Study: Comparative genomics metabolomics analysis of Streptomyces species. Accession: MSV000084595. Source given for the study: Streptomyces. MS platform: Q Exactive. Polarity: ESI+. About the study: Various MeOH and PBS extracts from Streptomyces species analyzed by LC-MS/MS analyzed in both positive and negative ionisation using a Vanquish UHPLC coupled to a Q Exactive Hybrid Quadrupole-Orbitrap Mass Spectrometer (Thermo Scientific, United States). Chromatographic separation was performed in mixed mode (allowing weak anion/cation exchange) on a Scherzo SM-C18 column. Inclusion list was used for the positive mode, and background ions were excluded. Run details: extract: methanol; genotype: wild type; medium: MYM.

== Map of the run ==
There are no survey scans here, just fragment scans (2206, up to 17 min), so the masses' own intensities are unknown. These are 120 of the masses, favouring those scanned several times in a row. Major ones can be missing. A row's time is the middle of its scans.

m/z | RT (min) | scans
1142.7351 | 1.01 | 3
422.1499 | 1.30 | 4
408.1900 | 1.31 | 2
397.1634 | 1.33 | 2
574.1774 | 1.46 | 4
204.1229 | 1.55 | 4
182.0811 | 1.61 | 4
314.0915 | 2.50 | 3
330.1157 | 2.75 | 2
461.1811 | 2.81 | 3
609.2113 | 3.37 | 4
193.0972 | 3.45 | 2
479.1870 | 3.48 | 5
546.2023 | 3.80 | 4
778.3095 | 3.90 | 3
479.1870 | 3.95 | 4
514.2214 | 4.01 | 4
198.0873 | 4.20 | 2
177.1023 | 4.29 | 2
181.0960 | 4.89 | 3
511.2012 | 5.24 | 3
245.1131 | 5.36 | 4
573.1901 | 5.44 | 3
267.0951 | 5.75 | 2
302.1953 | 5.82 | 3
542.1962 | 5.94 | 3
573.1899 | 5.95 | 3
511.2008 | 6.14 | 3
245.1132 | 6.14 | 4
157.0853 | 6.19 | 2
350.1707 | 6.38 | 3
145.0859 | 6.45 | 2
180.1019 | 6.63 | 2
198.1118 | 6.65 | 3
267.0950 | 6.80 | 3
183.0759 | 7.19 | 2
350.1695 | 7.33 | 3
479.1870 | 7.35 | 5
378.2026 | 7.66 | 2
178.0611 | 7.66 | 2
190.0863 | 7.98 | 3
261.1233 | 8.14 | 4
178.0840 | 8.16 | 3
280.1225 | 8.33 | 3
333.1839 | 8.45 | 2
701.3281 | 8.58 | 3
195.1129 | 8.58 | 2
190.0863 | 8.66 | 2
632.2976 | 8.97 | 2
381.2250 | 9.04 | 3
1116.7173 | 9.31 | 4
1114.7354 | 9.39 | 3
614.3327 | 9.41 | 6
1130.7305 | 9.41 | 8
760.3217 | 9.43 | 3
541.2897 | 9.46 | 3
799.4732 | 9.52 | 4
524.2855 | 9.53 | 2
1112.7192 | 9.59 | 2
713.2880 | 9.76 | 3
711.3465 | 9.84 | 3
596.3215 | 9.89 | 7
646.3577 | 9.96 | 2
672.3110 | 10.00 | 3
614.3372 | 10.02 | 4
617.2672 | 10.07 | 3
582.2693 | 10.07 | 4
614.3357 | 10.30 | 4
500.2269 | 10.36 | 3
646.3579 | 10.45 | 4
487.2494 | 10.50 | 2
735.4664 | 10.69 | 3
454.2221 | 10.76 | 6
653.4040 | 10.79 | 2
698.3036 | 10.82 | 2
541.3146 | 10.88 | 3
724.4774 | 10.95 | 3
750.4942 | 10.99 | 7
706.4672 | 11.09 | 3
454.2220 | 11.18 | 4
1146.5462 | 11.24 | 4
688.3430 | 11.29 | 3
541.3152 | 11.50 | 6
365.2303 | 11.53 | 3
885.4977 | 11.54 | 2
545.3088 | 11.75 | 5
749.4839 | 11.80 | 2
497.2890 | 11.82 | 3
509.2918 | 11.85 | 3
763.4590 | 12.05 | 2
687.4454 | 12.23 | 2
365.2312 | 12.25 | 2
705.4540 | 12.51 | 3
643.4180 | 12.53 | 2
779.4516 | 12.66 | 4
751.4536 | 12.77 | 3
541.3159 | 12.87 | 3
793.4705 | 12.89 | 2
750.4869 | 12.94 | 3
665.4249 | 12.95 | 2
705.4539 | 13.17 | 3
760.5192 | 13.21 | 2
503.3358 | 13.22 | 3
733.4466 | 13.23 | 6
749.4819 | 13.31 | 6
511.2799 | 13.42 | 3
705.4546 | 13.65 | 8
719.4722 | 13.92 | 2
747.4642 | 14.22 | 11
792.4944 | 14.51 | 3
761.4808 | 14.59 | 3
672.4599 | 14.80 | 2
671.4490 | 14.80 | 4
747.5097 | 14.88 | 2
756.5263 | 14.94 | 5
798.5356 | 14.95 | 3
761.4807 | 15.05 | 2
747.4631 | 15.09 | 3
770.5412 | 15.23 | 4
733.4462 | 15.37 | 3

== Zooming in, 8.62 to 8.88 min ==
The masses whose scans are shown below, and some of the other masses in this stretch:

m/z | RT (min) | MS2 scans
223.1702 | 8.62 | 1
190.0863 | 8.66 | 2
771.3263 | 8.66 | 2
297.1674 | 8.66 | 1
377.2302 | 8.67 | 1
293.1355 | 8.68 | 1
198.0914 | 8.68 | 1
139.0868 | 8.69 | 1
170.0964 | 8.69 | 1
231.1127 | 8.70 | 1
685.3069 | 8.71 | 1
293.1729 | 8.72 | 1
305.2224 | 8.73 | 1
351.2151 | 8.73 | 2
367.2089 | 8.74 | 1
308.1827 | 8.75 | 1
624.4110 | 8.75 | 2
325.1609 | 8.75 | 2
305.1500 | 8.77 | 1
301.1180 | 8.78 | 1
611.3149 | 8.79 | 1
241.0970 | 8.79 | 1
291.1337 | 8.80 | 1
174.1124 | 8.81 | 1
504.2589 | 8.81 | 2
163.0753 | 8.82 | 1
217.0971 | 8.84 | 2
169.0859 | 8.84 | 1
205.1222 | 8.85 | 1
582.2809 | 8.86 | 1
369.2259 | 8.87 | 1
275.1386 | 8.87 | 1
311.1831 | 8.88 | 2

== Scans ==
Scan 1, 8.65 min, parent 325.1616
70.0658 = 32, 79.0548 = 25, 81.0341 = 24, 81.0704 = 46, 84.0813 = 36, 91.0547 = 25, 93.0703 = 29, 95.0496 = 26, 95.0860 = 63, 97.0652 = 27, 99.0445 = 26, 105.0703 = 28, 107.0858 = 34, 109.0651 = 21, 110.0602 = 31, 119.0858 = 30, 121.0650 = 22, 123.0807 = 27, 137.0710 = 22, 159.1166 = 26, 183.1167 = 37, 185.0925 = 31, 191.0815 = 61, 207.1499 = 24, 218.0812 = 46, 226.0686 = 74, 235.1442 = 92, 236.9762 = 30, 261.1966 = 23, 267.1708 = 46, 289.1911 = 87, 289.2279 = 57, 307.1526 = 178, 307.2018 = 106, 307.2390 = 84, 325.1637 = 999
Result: Losses from the precursor: H2O to 307.1526. Low-mass fragments fit 159.1166 C12H15+, 137.0710 C7H9N2O+, 123.0807 C8H11O+, 121.0650 C8H9O+, 119.0858 C9H11+, 110.0602 C6H8NO+, 109.0651 C7H9O+, 107.0858 C8H11+, 105.0703 C8H9+, 99.0445 C5H7O2+, 97.0652 C6H9O+, 95.0860 C7H11+, 95.0496 C6H7O+, 93.0703 C7H9+, 91.0547 C7H7+, 84.0813 C5H10N+, 81.0704 C6H9+, 81.0341 C5H5O+, 79.0548 C6H7+. Commonly read as 84.0813 (lysine or pipecolate immonium), though other structures fit.

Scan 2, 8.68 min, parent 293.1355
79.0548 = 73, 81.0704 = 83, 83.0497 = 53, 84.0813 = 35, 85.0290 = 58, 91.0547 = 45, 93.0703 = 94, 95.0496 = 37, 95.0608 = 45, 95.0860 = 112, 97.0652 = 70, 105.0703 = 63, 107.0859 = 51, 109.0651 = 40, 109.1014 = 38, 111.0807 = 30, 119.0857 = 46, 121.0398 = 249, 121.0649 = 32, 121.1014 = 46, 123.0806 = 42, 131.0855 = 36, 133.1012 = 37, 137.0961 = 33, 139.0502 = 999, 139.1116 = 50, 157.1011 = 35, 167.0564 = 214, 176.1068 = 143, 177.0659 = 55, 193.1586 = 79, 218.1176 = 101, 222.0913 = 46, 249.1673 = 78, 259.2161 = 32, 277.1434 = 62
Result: Best ion formula, uncertain: C14H22NaO5+. Another ion of the same compound would help confirm this. Much of the strong signal is not assigned to this ion.

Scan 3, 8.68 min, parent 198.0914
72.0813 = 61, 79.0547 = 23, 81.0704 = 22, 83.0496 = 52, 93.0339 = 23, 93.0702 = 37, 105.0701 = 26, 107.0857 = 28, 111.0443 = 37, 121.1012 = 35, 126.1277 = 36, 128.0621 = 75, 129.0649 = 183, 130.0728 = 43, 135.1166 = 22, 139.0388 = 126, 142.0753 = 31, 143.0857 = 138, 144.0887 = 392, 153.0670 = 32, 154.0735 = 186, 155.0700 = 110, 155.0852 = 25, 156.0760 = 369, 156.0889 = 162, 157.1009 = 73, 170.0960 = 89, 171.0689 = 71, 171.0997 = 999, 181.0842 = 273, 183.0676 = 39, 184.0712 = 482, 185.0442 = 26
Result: Low-mass fragments fit 170.0960 C12H12N+, 143.0857 C11H11+, 83.0496 C5H7O+, 72.0813 C4H10N+.

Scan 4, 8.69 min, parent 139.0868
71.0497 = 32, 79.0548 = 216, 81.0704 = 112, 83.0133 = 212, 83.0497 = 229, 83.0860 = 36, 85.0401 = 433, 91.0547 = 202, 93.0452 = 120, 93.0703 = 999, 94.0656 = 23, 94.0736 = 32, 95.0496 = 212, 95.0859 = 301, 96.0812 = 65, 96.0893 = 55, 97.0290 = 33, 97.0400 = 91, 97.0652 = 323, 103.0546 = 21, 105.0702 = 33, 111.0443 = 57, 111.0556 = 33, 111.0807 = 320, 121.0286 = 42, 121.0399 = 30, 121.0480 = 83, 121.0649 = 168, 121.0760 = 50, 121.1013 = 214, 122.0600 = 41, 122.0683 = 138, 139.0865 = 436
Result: The ion is C7H11N2O+.

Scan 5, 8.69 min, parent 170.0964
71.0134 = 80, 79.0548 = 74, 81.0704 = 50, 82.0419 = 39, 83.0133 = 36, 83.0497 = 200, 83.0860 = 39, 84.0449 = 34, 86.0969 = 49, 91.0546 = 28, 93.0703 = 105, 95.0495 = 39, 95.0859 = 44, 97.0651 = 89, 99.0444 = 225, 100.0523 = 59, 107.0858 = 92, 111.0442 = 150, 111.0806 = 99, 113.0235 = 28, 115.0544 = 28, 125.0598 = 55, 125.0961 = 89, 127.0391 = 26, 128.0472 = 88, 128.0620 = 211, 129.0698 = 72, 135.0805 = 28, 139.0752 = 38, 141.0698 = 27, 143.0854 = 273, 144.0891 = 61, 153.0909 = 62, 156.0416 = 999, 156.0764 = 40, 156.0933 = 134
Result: Best ion formula, uncertain: C12H12N+. May be an in-source fragment. Much of the strong signal is not assigned to this ion.

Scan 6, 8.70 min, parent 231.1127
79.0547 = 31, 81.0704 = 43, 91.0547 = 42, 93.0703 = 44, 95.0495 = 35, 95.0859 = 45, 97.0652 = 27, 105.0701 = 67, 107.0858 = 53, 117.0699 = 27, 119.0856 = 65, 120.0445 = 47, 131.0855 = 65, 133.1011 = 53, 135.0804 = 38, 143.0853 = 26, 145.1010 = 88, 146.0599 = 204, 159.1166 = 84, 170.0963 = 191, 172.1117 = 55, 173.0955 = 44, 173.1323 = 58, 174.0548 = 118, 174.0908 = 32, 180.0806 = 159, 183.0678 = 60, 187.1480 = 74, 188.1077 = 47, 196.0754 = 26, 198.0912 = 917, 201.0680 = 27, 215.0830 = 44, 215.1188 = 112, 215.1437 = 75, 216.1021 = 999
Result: Likely formula C13H14N2O2 ([M+H]+, ion C13H15N2O2+).

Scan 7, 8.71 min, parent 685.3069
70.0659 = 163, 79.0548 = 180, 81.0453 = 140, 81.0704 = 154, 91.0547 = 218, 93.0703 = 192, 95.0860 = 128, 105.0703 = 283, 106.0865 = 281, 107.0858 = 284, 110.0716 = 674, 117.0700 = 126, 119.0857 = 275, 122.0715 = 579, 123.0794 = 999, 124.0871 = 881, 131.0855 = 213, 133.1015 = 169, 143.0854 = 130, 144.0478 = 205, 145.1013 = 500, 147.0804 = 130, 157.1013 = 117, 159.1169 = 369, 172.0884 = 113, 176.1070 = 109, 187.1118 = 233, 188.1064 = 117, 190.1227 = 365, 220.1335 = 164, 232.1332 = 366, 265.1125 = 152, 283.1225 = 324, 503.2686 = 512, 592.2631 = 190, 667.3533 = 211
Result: Low-mass fragments fit 159.1169 C12H15+, 157.1013 C12H13+, 145.1013 C11H13+, 143.0854 C11H11+, 133.1015 C10H13+, 131.0855 C10H11+, 124.0871 C6H10N3+, 122.0715 C6H8N3+, 119.0857 C9H11+, 117.0700 C9H9+, 110.0716 C5H8N3+, 107.0858 C8H11+, 106.0865 C4H12NO2+, 105.0703 C8H9+, 95.0860 C7H11+, 93.0703 C7H9+, 91.0547 C7H7+, 81.0704 C6H9+, 81.0453 C4H5N2+, 79.0548 C6H7+. Commonly read as 110.0716 (histidine immonium), 91.0547 (benzyl or tropylium), though other structures fit.

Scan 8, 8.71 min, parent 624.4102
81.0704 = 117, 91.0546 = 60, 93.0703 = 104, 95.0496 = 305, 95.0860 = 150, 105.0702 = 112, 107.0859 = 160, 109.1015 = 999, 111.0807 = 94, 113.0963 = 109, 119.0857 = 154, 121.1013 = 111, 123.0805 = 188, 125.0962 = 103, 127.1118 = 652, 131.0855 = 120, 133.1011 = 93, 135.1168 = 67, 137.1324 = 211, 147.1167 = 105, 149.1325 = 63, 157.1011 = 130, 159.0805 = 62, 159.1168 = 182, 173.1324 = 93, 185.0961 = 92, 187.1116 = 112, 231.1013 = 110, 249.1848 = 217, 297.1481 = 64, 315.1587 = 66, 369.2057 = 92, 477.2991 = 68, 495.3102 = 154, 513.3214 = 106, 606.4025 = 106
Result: The ion is C34H58NO9+.
Fragment ions:
- 81.0704 C6H9+
- 91.0546 C7H7+
- 93.0703 C7H9+
- 95.0496 C6H7O+
- 95.0860 C7H11+
- 105.0702 C8H9+
- 107.0859 C8H11+
- 109.1015 C8H13+
- 111.0807 C7H11O+
- 113.0963 C7H13O+
- 119.0857 C9H11+
- 121.1013 C9H13+
- 123.0805 C8H11O+
- 125.0962 C8H13O+
- 127.1118 C8H15O+
- 131.0855 C10H11+
- 133.1011 C10H13+
- 135.1168 C10H15+
- 137.1324 C10H17+
- 147.1167 C11H15+
- 149.1325 C11H17+
- 157.1011 C12H13+
- 159.0805 C11H11O+
- 159.1168 C12H15+
- 173.1324 C13H17+
- 185.0961 C13H13O+
- 187.1116 C13H15O+
- 231.1013 C14H15O3+
- 249.1848 C16H25O2+
- 297.1481 C19H21O3+
- 315.1587 C19H23O4+
- 477.2991 C31H41O4+
- 495.3102 C31H43O5+
- 513.3214 C31H45O6+
- 606.4025 C34H56NO8+ (loss of H2O)

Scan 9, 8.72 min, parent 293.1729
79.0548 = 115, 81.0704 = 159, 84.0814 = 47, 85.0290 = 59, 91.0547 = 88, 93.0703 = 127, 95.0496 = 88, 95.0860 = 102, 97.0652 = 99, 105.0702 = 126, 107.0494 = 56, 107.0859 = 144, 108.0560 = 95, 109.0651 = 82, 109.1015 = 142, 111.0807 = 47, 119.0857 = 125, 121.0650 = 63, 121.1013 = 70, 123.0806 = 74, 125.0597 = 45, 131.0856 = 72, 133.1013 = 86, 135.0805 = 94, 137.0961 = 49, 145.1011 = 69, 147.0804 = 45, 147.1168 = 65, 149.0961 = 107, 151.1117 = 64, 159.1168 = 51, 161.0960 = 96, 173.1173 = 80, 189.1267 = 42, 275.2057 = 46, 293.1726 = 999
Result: Low-mass fragments fit 173.1173 C9H17O3+, 159.1168 C12H15+, 151.1117 C10H15O+, 149.0961 C10H13O+, 147.1168 C11H15+, 145.1011 C11H13+, 137.0961 C9H13O+, 135.0805 C9H11O+, 133.1013 C10H13+, 131.0856 C10H11+, 125.0597 C7H9O2+, 123.0806 C8H11O+, 121.1013 C9H13+, 111.0807 C7H11O+, 109.1015 C8H13+, 109.0651 C7H9O+, 108.0560 C5H6N3+, 107.0859 C8H11+, 97.0652 C6H9O+, 95.0860 C7H11+, 95.0496 C6H7O+, 93.0703 C7H9+, 91.0547 C7H7+, 85.0290 C4H5O2+, 84.0814 C5H10N+, 81.0704 C6H9+, 79.0548 C6H7+. Commonly read as 91.0547 (benzyl or tropylium), 84.0814 (lysine or pipecolate immonium), though other structures fit.

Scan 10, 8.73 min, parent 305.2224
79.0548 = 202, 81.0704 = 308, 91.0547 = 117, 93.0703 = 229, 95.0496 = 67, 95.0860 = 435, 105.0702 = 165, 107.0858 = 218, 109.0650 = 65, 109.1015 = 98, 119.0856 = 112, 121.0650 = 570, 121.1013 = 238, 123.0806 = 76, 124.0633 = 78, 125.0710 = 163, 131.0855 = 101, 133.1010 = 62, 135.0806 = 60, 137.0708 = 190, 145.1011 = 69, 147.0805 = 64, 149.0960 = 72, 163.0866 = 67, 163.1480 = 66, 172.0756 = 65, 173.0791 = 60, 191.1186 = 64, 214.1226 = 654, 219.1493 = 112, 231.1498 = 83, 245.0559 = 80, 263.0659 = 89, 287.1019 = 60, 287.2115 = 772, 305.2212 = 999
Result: Best ion formula, uncertain: C18H29N2O2+.
Fragment ions:
- 79.0548 C6H7+
- 81.0704 C6H9+
- 91.0547 C7H7+
- 93.0703 C7H9+
- 95.0496 C6H7O+
- 95.0860 C7H11+
- 105.0702 C8H9+
- 107.0858 C8H11+ (loss of C10H18N2O2)
- 109.0650 C7H9O+ (loss of C11H20N2O)
- 109.1015 C8H13+ (loss of C10H16N2O2)
- 119.0856 C9H11+ (loss of C9H18N2O2)
- 121.0650 C8H9O+ (loss of C10H20N2O)
- 121.1013 C9H13+ (loss of C9H16N2O2)
- 123.0806 C8H11O+ (loss of C10H18N2O)
- 124.0633 C6H8N2O+•
- 125.0710 C6H9N2O+ (loss of C12H20O)
- 131.0855 C10H11+ (loss of C8H18N2O2)
- 133.1010 C10H13+ (loss of C8H16N2O2)
- 135.0806 C9H11O+ (loss of C9H18N2O)
- 137.0708 C7H9N2O+ (loss of C11H20O)
- 145.1011 C11H13+ (loss of C7H16N2O2)
- 147.0805 C10H11O+ (loss of C8H18N2O)
- 149.0960 C10H13O+ (loss of C8H16N2O)
- 163.0866 C9H11N2O+ (loss of C9H18O)
- 163.1480 C12H19+ (loss of C6H10N2O2)
- 191.1186 C11H15N2O+ (loss of C7H14O)
- 219.1493 C13H19N2O+ (loss of C5H10O)
- 231.1498 C14H19N2O+ (loss of C4H10O)
- 287.2115 C18H27N2O+ (loss of H2O)
- 305.2212 precursor
Possible structures for C18H28N2O2 [M+H]+ (probability):
- CC12CC(=O)C3C(CCC4CC(O)CCC43C)C1CC(N)=N2: 0.43
- other: 0.57

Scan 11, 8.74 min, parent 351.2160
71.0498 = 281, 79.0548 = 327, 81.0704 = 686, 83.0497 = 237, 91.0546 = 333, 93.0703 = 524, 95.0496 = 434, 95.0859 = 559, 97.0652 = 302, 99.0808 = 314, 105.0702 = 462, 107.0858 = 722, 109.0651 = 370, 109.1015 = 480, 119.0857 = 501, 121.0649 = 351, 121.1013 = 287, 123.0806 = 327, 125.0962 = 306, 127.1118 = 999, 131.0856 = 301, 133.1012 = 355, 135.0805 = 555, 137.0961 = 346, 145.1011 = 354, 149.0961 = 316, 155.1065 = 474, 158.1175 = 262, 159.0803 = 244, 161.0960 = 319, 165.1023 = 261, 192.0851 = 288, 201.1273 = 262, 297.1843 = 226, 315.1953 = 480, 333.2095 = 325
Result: Likely formula C20H30O5 ([M+H]+, ion C20H31O5+).
Fragment ions:
- 71.0498 C4H7O+
- 79.0548 C6H7+
- 81.0704 C6H9+
- 83.0497 C5H7O+
- 91.0546 C7H7+
- 93.0703 C7H9+
- 95.0496 C6H7O+
- 95.0859 C7H11+
- 97.0652 C6H9O+
- 99.0808 C6H11O+
- 105.0702 C8H9+
- 107.0858 C8H11+
- 109.0651 C7H9O+
- 109.1015 C8H13+
- 119.0857 C9H11+
- 121.0649 C8H9O+
- 121.1013 C9H13+
- 123.0806 C8H11O+
- 125.0962 C8H13O+
- 127.1118 C8H15O+
- 131.0856 C10H11+
- 133.1012 C10H13+
- 135.0805 C9H11O+
- 137.0961 C9H13O+
- 145.1011 C11H13+
- 149.0961 C10H13O+
- 155.1065 C9H15O2+ (loss of C11H16O3)
- 159.0803 C11H11O+ (loss of C9H20O4)
- 161.0960 C11H13O+ (loss of C9H18O4)
- 201.1273 C14H17O+ (loss of C6H14O4)
- 297.1843 C20H25O2+ (loss of 3 H2O)
- 315.1953 C20H27O3+ (loss of 2 H2O)

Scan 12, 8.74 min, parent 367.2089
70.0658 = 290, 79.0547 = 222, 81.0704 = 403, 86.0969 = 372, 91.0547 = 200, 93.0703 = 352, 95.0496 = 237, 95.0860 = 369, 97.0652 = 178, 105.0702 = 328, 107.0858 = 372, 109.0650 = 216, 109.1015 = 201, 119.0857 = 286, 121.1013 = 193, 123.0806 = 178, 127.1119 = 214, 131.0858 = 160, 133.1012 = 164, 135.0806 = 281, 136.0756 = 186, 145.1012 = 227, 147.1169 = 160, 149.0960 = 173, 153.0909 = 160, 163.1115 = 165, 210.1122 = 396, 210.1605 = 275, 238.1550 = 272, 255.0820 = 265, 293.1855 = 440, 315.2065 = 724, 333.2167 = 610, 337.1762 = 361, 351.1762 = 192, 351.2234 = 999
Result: Low-mass fragments fit 163.1115 C11H15O+, 149.0960 C10H13O+, 147.1169 C11H15+, 145.1012 C11H13+, 136.0756 C8H10NO+, 135.0806 C9H11O+, 133.1012 C10H13+, 131.0858 C10H11+, 127.1119 C8H15O+, 123.0806 C8H11O+, 121.1013 C9H13+, 119.0857 C9H11+, 109.1015 C8H13+, 109.0650 C7H9O+, 107.0858 C8H11+, 105.0702 C8H9+, 97.0652 C6H9O+, 95.0860 C7H11+, 95.0496 C6H7O+, 93.0703 C7H9+, 91.0547 C7H7+, 86.0969 C5H12N+, 81.0704 C6H9+, 79.0547 C6H7+, 70.0658 C4H8N+. Commonly read as 136.0756 (tyrosine immonium), 91.0547 (benzyl or tropylium), 86.0969 (leucine or isoleucine immonium), though other structures fit.

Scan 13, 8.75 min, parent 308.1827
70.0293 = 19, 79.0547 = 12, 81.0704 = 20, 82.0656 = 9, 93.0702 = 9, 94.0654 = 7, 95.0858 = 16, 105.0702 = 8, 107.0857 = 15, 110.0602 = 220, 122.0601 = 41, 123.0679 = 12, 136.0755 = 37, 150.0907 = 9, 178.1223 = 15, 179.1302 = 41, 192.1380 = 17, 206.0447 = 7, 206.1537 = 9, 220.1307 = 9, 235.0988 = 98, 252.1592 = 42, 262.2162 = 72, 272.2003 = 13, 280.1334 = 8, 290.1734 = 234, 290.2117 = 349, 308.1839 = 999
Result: Losses from the precursor: H2O to 290.1734. Low-mass fragments fit 110.0602 C6H8NO+, 81.0704 C6H9+, 70.0293 C3H4NO+.

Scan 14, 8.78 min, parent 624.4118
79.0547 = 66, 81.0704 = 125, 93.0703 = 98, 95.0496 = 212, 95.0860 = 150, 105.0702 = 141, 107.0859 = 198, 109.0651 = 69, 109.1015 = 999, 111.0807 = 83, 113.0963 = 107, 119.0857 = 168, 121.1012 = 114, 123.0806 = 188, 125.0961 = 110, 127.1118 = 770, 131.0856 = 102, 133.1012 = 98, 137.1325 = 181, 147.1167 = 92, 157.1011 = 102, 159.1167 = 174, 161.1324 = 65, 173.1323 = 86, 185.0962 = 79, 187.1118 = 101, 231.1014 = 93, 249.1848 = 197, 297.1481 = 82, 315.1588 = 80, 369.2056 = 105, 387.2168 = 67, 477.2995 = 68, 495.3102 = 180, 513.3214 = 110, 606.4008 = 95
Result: The ion is C34H58NO9+.
Fragment ions:
- 79.0547 C6H7+
- 81.0704 C6H9+
- 93.0703 C7H9+
- 95.0496 C6H7O+
- 95.0860 C7H11+
- 105.0702 C8H9+
- 107.0859 C8H11+
- 109.0651 C7H9O+
- 109.1015 C8H13+
- 111.0807 C7H11O+
- 113.0963 C7H13O+
- 119.0857 C9H11+
- 121.1012 C9H13+
- 123.0806 C8H11O+
- 125.0961 C8H13O+
- 127.1118 C8H15O+
- 131.0856 C10H11+
- 133.1012 C10H13+
- 137.1325 C10H17+
- 147.1167 C11H15+
- 157.1011 C12H13+
- 159.1167 C12H15+
- 161.1324 C12H17+
- 173.1323 C13H17+
- 185.0962 C13H13O+
- 187.1118 C13H15O+
- 231.1014 C14H15O3+
- 249.1848 C16H25O2+
- 297.1481 C19H21O3+
- 315.1588 C19H23O4+
- 477.2995 C31H41O4+
- 495.3102 C31H43O5+
- 513.3214 C31H45O6+
- 606.4008 C34H56NO8+ (loss of H2O)

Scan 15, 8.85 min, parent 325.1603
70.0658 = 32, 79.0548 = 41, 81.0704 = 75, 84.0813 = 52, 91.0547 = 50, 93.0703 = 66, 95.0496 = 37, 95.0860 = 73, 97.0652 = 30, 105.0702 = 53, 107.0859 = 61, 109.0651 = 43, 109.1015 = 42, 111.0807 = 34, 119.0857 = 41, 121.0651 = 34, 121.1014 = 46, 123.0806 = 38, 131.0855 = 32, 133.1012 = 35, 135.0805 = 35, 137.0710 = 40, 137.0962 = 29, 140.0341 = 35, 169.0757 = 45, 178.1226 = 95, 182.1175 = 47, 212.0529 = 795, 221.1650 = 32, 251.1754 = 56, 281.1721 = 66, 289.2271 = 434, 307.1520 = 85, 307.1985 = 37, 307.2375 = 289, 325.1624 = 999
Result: Low-mass fragments fit 121.1014 C9H13+, 119.0857 C9H11+, 109.1015 C8H13+, 109.0651 C7H9O+, 107.0859 C8H11+, 105.0702 C8H9+, 95.0860 C7H11+, 93.0703 C7H9+, 91.0547 C7H7+, 84.0813 C5H10N+, 81.0704 C6H9+, 79.0548 C6H7+.

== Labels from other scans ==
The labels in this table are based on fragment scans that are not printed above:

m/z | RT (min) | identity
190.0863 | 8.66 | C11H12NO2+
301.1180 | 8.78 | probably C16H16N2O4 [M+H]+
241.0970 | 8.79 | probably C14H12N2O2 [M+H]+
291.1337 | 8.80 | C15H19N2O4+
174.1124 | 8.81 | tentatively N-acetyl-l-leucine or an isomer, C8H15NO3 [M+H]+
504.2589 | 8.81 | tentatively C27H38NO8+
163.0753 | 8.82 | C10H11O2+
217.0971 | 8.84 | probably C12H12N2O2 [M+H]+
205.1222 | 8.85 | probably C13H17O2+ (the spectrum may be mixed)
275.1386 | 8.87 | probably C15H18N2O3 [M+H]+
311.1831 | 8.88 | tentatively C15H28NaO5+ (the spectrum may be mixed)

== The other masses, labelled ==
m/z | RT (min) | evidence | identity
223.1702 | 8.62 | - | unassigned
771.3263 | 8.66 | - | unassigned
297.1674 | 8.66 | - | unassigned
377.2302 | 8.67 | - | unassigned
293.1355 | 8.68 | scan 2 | tentatively C14H22NaO5+ (the spectrum may be mixed)
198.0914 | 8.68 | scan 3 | unassigned
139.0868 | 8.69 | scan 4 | probably C7H11N2O+
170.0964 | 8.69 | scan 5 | tentatively C12H12N+ (the spectrum may be mixed)
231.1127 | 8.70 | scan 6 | probably C13H14N2O2 [M+H]+
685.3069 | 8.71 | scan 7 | unassigned
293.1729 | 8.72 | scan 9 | unassigned
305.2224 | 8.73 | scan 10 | tentatively C18H29N2O2+
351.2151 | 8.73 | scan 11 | probably C20H30O5 [M+H]+
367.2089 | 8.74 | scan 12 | unassigned
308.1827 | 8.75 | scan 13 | unassigned
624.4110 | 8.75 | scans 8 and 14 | C34H58NO9+
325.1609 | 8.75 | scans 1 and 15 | unassigned
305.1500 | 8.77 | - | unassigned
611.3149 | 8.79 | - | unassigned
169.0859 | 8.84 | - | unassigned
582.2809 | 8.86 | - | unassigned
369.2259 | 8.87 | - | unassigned